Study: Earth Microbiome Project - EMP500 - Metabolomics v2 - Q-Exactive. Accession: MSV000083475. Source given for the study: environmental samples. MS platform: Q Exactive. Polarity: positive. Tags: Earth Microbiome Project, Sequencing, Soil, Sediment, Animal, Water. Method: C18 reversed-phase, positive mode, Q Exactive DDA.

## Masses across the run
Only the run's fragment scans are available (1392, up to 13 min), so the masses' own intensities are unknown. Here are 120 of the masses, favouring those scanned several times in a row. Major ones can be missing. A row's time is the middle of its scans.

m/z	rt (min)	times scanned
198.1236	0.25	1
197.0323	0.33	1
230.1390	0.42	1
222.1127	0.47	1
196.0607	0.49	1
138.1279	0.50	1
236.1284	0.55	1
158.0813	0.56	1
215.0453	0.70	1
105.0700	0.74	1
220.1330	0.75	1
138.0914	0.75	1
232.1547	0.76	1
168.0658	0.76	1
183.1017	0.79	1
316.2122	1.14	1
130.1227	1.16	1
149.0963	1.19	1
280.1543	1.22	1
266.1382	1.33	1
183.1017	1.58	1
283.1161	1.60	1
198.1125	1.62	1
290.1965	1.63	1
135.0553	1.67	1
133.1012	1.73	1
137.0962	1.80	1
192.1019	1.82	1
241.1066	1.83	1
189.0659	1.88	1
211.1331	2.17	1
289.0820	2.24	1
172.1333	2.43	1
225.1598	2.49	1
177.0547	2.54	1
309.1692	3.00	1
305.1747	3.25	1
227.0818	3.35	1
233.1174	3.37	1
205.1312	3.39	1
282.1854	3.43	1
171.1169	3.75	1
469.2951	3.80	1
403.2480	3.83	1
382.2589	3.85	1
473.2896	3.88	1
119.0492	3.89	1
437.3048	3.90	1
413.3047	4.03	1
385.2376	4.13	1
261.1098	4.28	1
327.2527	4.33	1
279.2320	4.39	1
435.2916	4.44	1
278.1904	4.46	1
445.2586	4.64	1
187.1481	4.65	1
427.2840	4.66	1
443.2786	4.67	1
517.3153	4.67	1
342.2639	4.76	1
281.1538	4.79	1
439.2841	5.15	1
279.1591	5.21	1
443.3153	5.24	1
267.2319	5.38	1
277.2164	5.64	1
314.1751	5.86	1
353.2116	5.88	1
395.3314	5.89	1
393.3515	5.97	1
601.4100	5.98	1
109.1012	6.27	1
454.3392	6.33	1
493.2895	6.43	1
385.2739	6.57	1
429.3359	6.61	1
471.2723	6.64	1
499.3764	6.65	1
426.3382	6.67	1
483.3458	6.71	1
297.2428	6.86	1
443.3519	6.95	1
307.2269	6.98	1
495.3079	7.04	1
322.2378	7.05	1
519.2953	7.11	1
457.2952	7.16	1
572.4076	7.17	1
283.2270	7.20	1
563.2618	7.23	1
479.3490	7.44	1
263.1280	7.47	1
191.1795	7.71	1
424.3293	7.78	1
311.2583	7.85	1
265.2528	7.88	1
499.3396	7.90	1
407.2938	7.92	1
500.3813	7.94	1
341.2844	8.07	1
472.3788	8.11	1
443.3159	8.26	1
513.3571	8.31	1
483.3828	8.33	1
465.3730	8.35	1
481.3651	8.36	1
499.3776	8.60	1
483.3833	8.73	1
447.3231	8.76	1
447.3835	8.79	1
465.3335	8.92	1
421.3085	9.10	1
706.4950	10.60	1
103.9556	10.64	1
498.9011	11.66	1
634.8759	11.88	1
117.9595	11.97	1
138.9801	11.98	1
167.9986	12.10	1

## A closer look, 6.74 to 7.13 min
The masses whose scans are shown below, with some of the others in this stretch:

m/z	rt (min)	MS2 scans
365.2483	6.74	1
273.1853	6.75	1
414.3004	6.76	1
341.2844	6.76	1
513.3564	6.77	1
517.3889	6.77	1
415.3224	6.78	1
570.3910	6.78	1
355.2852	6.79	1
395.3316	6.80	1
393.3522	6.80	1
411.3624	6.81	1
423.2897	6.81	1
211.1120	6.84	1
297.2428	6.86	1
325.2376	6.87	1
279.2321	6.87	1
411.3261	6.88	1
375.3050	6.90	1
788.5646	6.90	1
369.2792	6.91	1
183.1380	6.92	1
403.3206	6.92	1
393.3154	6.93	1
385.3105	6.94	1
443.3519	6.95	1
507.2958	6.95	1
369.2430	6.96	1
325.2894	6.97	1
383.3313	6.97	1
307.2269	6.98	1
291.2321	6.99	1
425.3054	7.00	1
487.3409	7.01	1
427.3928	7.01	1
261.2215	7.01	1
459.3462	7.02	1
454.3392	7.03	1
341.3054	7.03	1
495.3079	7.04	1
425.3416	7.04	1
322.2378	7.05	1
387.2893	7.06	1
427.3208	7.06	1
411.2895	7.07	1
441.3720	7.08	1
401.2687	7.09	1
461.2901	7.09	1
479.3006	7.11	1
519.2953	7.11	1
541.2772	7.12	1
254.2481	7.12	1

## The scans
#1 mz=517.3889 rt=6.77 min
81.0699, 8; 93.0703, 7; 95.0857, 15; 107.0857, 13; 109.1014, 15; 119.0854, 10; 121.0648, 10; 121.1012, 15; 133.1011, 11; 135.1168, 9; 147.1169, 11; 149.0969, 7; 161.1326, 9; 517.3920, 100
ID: Level 3: related to the [M+H]+ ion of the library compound, CC(C(O)C=CC(C)(C)O)C1CCC2(C)C3C(=O)C=C4C(CCC(O)C4(C)C)C3(C)CCC12C, with +C2H4O (+44.0262 Da). (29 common, 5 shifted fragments) Ion C32H53O5+, neutral C32H52O5. Treat the relationship as a lead only.
Peak assignments:
  81.0699 = C6H9+
  93.0703 = C7H9+
  95.0857 = C7H11+
  107.0857 = C8H11+
  109.1014 = C8H13+
  119.0854 = C9H11+
  121.0648 = C8H9O+
  149.0969 = C10H13O+
  517.3920 = C32H53O5+ (precursor)

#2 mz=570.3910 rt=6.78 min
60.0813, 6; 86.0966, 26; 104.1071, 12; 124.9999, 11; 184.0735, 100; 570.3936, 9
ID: Tentative composition C31H57NO6P+. Estimated probability 0.61.
Peak assignments:
  60.0813 = C3H10N+
  86.0966 = C5H12N+
  104.1071 = C5H14NO+
  124.9999 = C2H6O4P+
  184.0735 = C5H15NO4P+
  570.3936 = C31H57NO6P+ (precursor)

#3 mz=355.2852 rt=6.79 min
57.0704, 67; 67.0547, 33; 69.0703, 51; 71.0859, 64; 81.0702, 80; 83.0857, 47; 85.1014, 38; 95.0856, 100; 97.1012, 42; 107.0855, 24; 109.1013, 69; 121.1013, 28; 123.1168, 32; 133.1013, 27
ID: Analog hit: MG 18:1 | [M+H]+ | delta -2.0157 | -H2. 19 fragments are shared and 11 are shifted. So [M+H]+ of C21H38O4. Most simply two fewer hydrogens (one more ring or double bond), position undetermined. Treat the relationship as a lead only.
Peak assignments:
  57.0704 = C4H9+
  67.0547 = C5H7+
  69.0703 = C5H9+
  71.0859 = C5H11+
  81.0702 = C6H9+
  83.0857 = C6H11+
  85.1014 = C6H13+
  95.0856 = C7H11+
  97.1012 = C7H13+
  107.0855 = C8H11+
  109.1013 = C8H13+

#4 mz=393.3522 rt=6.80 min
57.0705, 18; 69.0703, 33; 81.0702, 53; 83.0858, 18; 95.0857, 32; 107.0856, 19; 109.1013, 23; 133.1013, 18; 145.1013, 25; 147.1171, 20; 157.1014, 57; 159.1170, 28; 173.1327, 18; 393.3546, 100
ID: Formula candidates: C29H45+, score 0.88. Under C29H45+: peaks explained: 109.1013 C8H13+, 107.0856 C8H11+, 95.0857 C7H11+, 83.0858 C6H11+, 81.0702 C6H9+, 69.0703 C5H9+, 57.0705 C4H9+.

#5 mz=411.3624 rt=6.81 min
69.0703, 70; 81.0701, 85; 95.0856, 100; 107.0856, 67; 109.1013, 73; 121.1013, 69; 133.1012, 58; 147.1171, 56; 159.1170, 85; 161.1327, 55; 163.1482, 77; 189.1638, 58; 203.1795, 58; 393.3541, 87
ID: Small ions: 163.1482 C12H19+, 109.1013 C8H13+, 107.0856 C8H11+, 95.0856 C7H11+, 81.0701 C6H9+, 69.0703 C5H9+.

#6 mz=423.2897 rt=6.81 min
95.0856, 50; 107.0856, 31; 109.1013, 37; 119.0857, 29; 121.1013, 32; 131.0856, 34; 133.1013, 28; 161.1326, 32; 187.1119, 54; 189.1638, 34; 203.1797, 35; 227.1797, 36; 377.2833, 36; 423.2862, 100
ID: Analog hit: enoxolone | CC1(C(=O)O)CCC2(C)CCC3(C)C(=CC(=O)C4C5(C)CCC(O)C(C)(C)C5CCC43C)C2C1 | [M+H-H2O]+ | delta -30.0470 | -C2H6. 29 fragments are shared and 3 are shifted. That gives C28H39O3+. The link is tentative.
Peak assignments:
  95.0856 = C7H11+
  107.0856 = C8H11+
  109.1013 = C8H13+
  119.0857 = C9H11+
  187.1119 = C13H15O+
  189.1638 = C14H21+
  377.2833 = C27H37O+ loss of CH2O2
  423.2862 = C28H39O3+ (precursor)

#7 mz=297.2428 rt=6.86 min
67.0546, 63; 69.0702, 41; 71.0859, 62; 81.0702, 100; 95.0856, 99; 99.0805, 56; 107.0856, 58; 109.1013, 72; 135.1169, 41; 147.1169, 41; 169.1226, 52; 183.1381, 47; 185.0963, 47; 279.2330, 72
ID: Tentatively the lipid FA 18:1;O2 (C18H34O4, [M+H-H2O]+). Estimated probability 0.53.
Peak assignments:
  67.0546 = C5H7+
  69.0702 = C5H9+
  71.0859 = C5H11+
  81.0702 = C6H9+
  95.0856 = C7H11+
  99.0805 = C6H11O+
  107.0856 = C8H11+
  109.1013 = C8H13+
  169.1226 = C10H17O2+
  183.1381 = C11H19O2+
  279.2330 = C18H31O2+ loss of H2O

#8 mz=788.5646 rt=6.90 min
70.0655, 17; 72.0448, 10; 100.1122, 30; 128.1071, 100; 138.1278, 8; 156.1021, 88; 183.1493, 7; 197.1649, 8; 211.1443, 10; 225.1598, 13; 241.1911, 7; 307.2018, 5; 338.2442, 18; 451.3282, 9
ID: Small ions: 156.1021 C8H14NO2+, 138.1278 C9H16N+, 128.1071 C7H14NO+, 100.1122 C6H14N+, 72.0448 C3H6NO+, 70.0655 C4H8N+. Often a marker: 70.0655 (proline immonium); isomers are possible.

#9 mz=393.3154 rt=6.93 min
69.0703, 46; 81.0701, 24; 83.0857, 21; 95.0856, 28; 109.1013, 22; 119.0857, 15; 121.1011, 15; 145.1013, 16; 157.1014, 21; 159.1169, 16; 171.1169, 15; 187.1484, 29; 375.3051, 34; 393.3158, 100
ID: The ion is C28H41O+. This ion alone may not settle the call. Estimated probability 0.93.
Peak assignments:
  69.0703 = C5H9+
  81.0701 = C6H9+
  83.0857 = C6H11+
  95.0856 = C7H11+
  109.1013 = C8H13+
  119.0857 = C9H11+
  375.3051 = C28H39+ loss of H2O
  393.3158 = C28H41O+ (precursor)

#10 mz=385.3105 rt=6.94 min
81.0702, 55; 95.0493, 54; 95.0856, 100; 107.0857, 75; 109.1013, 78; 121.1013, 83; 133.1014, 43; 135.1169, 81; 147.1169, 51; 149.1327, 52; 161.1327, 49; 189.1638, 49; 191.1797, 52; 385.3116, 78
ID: The ion is C26H41O2+. Estimated probability 1.00. Likely class: Steroids and steroid derivatives.
Peak assignments:
  81.0702 = C6H9+
  95.0493 = C6H7O+
  95.0856 = C7H11+
  107.0857 = C8H11+
  109.1013 = C8H13+
  189.1638 = C14H21+
  191.1797 = C14H23+
  385.3116 = C26H41O2+ (precursor)

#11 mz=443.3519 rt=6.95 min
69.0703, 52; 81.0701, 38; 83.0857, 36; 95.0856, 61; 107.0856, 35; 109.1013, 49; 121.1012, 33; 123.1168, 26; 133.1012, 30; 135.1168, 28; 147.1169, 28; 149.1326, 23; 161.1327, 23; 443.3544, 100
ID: The ion is C29H47O3+. Estimated probability 1.00.
Peak assignments:
  69.0703 = C5H9+
  81.0701 = C6H9+
  83.0857 = C6H11+
  95.0856 = C7H11+
  107.0856 = C8H11+
  109.1013 = C8H13+
  443.3544 = C29H47O3+ (precursor)

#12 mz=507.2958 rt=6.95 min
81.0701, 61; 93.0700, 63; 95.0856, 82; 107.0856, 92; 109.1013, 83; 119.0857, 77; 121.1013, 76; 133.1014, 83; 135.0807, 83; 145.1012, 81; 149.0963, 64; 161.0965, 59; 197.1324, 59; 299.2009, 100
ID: Tentative composition C28H43O8+. This ion alone may not settle the call. Estimated probability 0.88.
Peak assignments:
  81.0701 = C6H9+
  93.0700 = C7H9+
  95.0856 = C7H11+
  107.0856 = C8H11+
  109.1013 = C8H13+
  119.0857 = C9H11+
  135.0807 = C9H11O+
  149.0963 = C10H13O+
  161.0965 = C11H13O+
  197.1324 = C15H17+
  299.2009 = C20H27O2+

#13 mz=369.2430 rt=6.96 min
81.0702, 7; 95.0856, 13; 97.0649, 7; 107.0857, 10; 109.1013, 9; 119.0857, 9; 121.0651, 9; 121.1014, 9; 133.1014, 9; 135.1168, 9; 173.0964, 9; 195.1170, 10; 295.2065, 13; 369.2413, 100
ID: Tentative composition C24H33O3+. Estimated probability 0.68.
Peak assignments:
  81.0702 = C6H9+
  95.0856 = C7H11+
  97.0649 = C6H9O+
  107.0857 = C8H11+
  109.1013 = C8H13+
  119.0857 = C9H11+
  121.0651 = C8H9O+
  173.0964 = C12H13O+
  195.1170 = C15H15+
  295.2065 = C21H27O+ loss of C3H6O2
  369.2413 = C24H33O3+ (precursor)

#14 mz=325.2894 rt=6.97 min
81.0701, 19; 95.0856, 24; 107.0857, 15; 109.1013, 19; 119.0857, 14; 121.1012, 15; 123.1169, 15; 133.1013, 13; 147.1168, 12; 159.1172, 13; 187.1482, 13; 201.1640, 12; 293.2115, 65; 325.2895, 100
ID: The ion is C24H37+. A better scan would help confirm this. Estimated probability 0.92.
Peak assignments:
  81.0701 = C6H9+
  95.0856 = C7H11+
  107.0857 = C8H11+
  109.1013 = C8H13+
  119.0857 = C9H11+
  201.1640 = C15H21+
  325.2895 = C24H37+ (precursor)

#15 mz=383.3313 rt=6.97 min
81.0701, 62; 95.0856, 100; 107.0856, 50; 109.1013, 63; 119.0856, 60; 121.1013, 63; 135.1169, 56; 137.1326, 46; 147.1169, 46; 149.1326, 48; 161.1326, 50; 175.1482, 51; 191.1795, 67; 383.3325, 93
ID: The ion is C27H43O+. Estimated probability 1.00.
Peak assignments:
  81.0701 = C6H9+
  95.0856 = C7H11+
  107.0856 = C8H11+
  109.1013 = C8H13+
  119.0856 = C9H11+
  137.1326 = C10H17+
  191.1795 = C14H23+
  383.3325 = C27H43O+ (precursor)

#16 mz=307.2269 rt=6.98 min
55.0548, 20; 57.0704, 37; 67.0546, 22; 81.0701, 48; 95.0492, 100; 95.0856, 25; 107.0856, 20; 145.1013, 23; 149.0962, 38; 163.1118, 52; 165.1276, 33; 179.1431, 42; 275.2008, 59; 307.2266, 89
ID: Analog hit: FA 18:3;O2 | [M+H-H2O]+ | delta +14.0157 | +CH2. 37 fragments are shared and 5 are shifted. Ion formula C19H31O3+. Probably one more CH2 (methylated form or homolog); the site is not known. The formula is firmer than the structure.
Peak assignments:
  55.0548 = C4H7+
  67.0546 = C5H7+
  81.0701 = C6H9+
  95.0492 = C6H7O+
  95.0856 = C7H11+
  107.0856 = C8H11+
  149.0962 = C10H13O+
  163.1118 = C11H15O+
  165.1276 = C11H17O+
  179.1431 = C12H19O+
  275.2008 = C18H27O2+ loss of CH4O
  307.2266 = C19H31O3+ (precursor)

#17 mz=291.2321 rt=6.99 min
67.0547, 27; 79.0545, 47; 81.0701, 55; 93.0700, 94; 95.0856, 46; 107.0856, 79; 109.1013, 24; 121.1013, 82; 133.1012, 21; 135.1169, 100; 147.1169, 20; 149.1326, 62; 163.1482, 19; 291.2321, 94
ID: The ion is C19H31O2+. Estimated probability 1.00. Likely class: Fatty Acyls.
Peak assignments:
  67.0547 = C5H7+
  79.0545 = C6H7+
  81.0701 = C6H9+
  93.0700 = C7H9+
  95.0856 = C7H11+
  107.0856 = C8H11+
  109.1013 = C8H13+
  163.1482 = C12H19+
  291.2321 = C19H31O2+ (precursor)

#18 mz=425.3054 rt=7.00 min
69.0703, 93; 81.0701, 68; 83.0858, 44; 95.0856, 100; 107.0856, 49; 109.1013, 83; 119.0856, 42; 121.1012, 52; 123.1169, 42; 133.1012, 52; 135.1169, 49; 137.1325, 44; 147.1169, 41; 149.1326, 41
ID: The ion is C28H41O3+. Estimated probability 0.92.
Peak assignments:
  69.0703 = C5H9+
  81.0701 = C6H9+
  83.0858 = C6H11+
  95.0856 = C7H11+
  107.0856 = C8H11+
  109.1013 = C8H13+
  119.0856 = C9H11+
  137.1325 = C10H17+

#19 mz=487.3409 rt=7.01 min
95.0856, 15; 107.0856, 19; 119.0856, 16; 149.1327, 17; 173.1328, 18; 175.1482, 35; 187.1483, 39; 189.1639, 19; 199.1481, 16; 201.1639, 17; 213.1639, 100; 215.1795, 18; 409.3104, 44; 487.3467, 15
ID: The ion is C30H47O5+. Estimated probability 0.92.
Peak assignments:
  95.0856 = C7H11+
  107.0856 = C8H11+
  119.0856 = C9H11+
  189.1639 = C14H21+
  199.1481 = C15H19+
  201.1639 = C15H21+
  213.1639 = C16H21+
  215.1795 = C16H23+
  409.3104 = C28H41O2+ loss of C2H6O3
  487.3467 = C30H47O5+ (precursor)

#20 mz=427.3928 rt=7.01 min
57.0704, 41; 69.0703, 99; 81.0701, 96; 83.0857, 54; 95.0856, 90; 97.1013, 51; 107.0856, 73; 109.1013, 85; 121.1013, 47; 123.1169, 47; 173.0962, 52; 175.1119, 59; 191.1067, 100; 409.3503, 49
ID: Small ions: 109.1013 C8H13+, 107.0856 C8H11+, 97.1013 C7H13+, 95.0856 C7H11+, 83.0857 C6H11+, 81.0701 C6H9+, 69.0703 C5H9+, 57.0704 C4H9+.

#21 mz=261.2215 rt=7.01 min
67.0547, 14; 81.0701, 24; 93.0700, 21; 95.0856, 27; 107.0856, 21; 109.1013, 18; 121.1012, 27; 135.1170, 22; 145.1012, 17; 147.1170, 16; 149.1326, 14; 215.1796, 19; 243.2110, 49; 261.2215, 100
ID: Tentatively the lipid FA 18:3 (C18H30O2, [M+H-H2O]+). Estimated probability 0.54.
Peak assignments:
  67.0547 = C5H7+
  81.0701 = C6H9+
  93.0700 = C7H9+
  95.0856 = C7H11+
  107.0856 = C8H11+
  109.1013 = C8H13+
  215.1796 = C16H23+ loss of C2H6O
  243.2110 = C18H27+ loss of H2O
  261.2215 = C18H29O+ (precursor)

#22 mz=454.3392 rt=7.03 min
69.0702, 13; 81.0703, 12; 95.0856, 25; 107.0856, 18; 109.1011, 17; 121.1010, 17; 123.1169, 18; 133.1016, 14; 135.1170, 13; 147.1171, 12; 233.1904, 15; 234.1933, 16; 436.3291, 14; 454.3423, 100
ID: Tentative composition C30H45O3+. The selected precursor is its M+1 isotope peak. Estimated probability 0.90.

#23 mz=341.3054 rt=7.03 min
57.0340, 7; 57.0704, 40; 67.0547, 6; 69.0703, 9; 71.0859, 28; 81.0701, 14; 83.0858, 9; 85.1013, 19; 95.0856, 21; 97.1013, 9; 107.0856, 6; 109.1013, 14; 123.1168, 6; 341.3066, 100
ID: The ion is C21H41O3+. Estimated probability 1.00. Likely class: Glycerolipids.
Peak assignments:
  57.0340 = C3H5O+
  57.0704 = C4H9+
  67.0547 = C5H7+
  69.0703 = C5H9+
  71.0859 = C5H11+
  81.0701 = C6H9+
  83.0858 = C6H11+
  85.1013 = C6H13+
  95.0856 = C7H11+
  97.1013 = C7H13+
  107.0856 = C8H11+
  109.1013 = C8H13+
  341.3066 = C21H41O3+ (precursor)

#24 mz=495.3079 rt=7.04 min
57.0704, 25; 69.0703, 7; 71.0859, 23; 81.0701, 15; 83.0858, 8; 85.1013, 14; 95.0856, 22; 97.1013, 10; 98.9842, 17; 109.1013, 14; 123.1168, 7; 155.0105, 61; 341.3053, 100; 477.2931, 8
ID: The ion is C24H48O8P+. Estimated probability 0.93. Likely class: Glycerophospholipids.
Peak assignments:
  57.0704 = C4H9+
  69.0703 = C5H9+
  71.0859 = C5H11+
  81.0701 = C6H9+
  83.0858 = C6H11+
  85.1013 = C6H13+
  95.0856 = C7H11+
  97.1013 = C7H13+
  98.9842 = H4O4P+
  109.1013 = C8H13+
  155.0105 = C3H8O5P+
  341.3053 = C21H41O3+

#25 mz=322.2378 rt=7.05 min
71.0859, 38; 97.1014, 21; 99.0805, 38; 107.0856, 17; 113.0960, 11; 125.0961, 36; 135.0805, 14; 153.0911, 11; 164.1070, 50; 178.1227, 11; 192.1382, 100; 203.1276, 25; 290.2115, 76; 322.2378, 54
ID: C19H32NO3+; most likely C19H31NO3 as [M+H]+. No structure assigned. Estimated probability 0.99. Likely class: Organooxygen compounds.
Peak assignments:
  71.0859 = C5H11+
  97.1014 = C7H13+
  99.0805 = C6H11O+
  107.0856 = C8H11+
  113.0960 = C7H13O+
  125.0961 = C8H13O+
  135.0805 = C9H11O+
  153.0911 = C9H13O2+
  164.1070 = C10H14NO+
  178.1227 = C11H16NO+
  192.1382 = C12H18NO+
  290.2115 = C18H28NO2+ loss of CH4O
  322.2378 = C19H32NO3+ (precursor)

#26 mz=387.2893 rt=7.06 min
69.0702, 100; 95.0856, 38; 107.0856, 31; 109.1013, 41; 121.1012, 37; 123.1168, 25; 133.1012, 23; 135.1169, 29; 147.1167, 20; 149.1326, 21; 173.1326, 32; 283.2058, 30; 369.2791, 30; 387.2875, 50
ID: The ion is C25H39O3+. Estimated probability 1.00.
Peak assignments:
  69.0702 = C5H9+
  95.0856 = C7H11+
  107.0856 = C8H11+
  109.1013 = C8H13+
  283.2058 = C20H27O+
  369.2791 = C25H37O2+ loss of H2O
  387.2875 = C25H39O3+ (precursor)

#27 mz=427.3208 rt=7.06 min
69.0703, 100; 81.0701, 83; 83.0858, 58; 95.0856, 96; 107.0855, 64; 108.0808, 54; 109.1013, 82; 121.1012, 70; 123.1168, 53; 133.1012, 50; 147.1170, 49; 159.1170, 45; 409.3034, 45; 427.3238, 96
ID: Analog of Ergosterol peroxide (CC(C)C(C)C=CC(C)C1CCC2C1(C)CCC1C23C=CC2(CC(O)CCC12C)OO3); mass difference -2.0157, -H2. 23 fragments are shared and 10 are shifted. That gives C28H42O3 ([M+H]+). Most simply two fewer hydrogens (one more ring or double bond), position undetermined. The formula is firmer than the structure.
Peak assignments:
  69.0703 = C5H9+
  81.0701 = C6H9+
  83.0858 = C6H11+
  95.0856 = C7H11+
  107.0855 = C8H11+
  109.1013 = C8H13+
  427.3238 = C28H43O3+ (precursor)

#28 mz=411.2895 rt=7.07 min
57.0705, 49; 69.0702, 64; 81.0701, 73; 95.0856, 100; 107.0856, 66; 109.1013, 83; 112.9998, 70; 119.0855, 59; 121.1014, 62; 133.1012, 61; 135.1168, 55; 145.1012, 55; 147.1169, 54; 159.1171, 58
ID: Formula candidates: C27H39O3+, score 0.89. Under C27H39O3+: assigned ions: 119.0855 C9H11+, 109.1013 C8H13+, 107.0856 C8H11+, 95.0856 C7H11+, 81.0701 C6H9+, 69.0702 C5H9+, 57.0705 C4H9+.

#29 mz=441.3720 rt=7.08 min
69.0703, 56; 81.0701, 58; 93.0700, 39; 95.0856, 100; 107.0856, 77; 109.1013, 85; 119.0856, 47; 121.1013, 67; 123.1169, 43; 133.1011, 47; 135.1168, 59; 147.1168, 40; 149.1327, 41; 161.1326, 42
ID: The ion is C30H49O2+. Estimated probability 1.00. Likely class: Prenol lipids.
Peak assignments:
  69.0703 = C5H9+
  81.0701 = C6H9+
  93.0700 = C7H9+
  95.0856 = C7H11+
  107.0856 = C8H11+
  109.1013 = C8H13+
  119.0856 = C9H11+
Structure candidates for C30H48O2 [M+H]+, most likely first:
  allobetulone, CC1(C)CCC23CCC4(C)C(CCC5C6(C)CCC(=O)C(C)(C)C6CCC54C)C2C1OC3, p=8%
  Betulinaldehyde, C=C(C)C1CCC2(C=O)CCC3(C)C(CCC4C5(C)CCC(O)C(C)(C)C5CCC43C)C12, p=4%
  CC1(C)CCC23CCC4(C)C(CCC5C6(C)C(=O)CCC(C)(C)C6CCC54C)C2C1OC3, p=4%
  C=C(C=O)C1CCC2(C)CCC3(C)C(CCC4C5(C)CCC(O)C(C)(C)C5CCC43C)C12, p=3%
  something else, p=81%

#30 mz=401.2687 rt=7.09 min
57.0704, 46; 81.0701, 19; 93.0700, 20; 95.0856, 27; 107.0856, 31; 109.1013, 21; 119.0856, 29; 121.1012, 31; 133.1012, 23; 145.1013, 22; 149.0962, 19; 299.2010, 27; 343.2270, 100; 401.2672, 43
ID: The ion is C25H37O4+. Estimated probability 0.97.
Peak assignments:
  57.0704 = C4H9+
  81.0701 = C6H9+
  93.0700 = C7H9+
  95.0856 = C7H11+
  107.0856 = C8H11+
  109.1013 = C8H13+
  119.0856 = C9H11+
  149.0962 = C10H13O+
  299.2010 = C20H27O2+
  343.2270 = C22H31O3+ loss of C3H6O
  401.2672 = C25H37O4+ (precursor)

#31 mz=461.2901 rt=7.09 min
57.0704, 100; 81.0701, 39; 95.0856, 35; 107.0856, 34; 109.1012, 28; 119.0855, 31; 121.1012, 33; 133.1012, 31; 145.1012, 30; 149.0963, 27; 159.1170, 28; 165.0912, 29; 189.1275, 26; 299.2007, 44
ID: Tentative composition C27H41O6+. Estimated probability 0.83.
Peak assignments:
  57.0704 = C4H9+
  81.0701 = C6H9+
  95.0856 = C7H11+
  107.0856 = C8H11+
  109.1012 = C8H13+
  119.0855 = C9H11+
  149.0963 = C10H13O+
  165.0912 = C10H13O2+
  189.1275 = C13H17O+
  299.2007 = C20H27O2+

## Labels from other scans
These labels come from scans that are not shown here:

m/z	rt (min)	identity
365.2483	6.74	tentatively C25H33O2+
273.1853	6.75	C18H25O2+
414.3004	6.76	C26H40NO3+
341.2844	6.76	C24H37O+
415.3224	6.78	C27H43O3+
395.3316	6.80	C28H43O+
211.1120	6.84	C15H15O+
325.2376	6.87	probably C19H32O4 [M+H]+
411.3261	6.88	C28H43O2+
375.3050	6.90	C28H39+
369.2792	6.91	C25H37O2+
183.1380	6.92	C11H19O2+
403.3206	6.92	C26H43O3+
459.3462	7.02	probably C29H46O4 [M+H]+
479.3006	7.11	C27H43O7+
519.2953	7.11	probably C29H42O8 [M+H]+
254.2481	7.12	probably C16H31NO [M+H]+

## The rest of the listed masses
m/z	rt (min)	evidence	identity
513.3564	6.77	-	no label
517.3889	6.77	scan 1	probably C32H52O5 [M+H]+
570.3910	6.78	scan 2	tentatively C31H57NO6P+
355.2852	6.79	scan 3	probably C21H38O4 [M+H]+
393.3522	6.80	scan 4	no label
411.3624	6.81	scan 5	no label
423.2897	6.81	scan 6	C28H39O3+
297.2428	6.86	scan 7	tentatively FA 18:1;O2, C18H34O4 [M+H-H2O]+
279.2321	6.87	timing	probably [M+H-2H2O]+ of the molecule that gives 297.2428 (tentatively FA 18:1;O2)
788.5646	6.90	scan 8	no label
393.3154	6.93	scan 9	probably C28H41O+
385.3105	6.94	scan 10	C26H41O2+
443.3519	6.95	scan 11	C29H47O3+
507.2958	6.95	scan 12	tentatively C28H43O8+
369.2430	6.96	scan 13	tentatively C24H33O3+
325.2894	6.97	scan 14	probably C24H37+
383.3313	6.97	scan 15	C27H43O+
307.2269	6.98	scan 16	C19H31O3+
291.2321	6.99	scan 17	C19H31O2+
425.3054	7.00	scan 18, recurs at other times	C28H41O3+ (perhaps background, or a peak's tail)
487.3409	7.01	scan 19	C30H47O5+
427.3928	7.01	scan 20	no label
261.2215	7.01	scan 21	tentatively FA 18:3, C18H30O2 [M+H-H2O]+
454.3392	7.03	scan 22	perhaps an isotope peak of C30H45O3+
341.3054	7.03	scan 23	C21H41O3+
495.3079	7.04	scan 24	C24H48O8P+
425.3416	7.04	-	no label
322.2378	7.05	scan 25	probably C19H31NO3 [M+H]+
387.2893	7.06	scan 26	C25H39O3+
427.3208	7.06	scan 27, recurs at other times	probably C28H42O3 [M+H]+ (perhaps background, or a peak's tail)
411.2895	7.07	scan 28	no label
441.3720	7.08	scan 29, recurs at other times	C30H49O2+ (perhaps background, or a peak's tail)
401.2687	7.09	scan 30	C25H37O4+
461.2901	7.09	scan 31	tentatively C27H41O6+
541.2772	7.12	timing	probably [M+Na]+ of the molecule that gives 519.2953 (C29H42O8)

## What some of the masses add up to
- At 6.86 min, 2 masses probably come from one molecule, tentatively FA 18:1;O2 (C18H34O4): 297.2428 [M+H-H2O]+ and 279.2321 [M+H-2H2O]+.
- At 7.11 min, 2 masses probably come from one molecule, C29H42O8: 519.2953 [M+H]+ and 541.2772 [M+Na]+.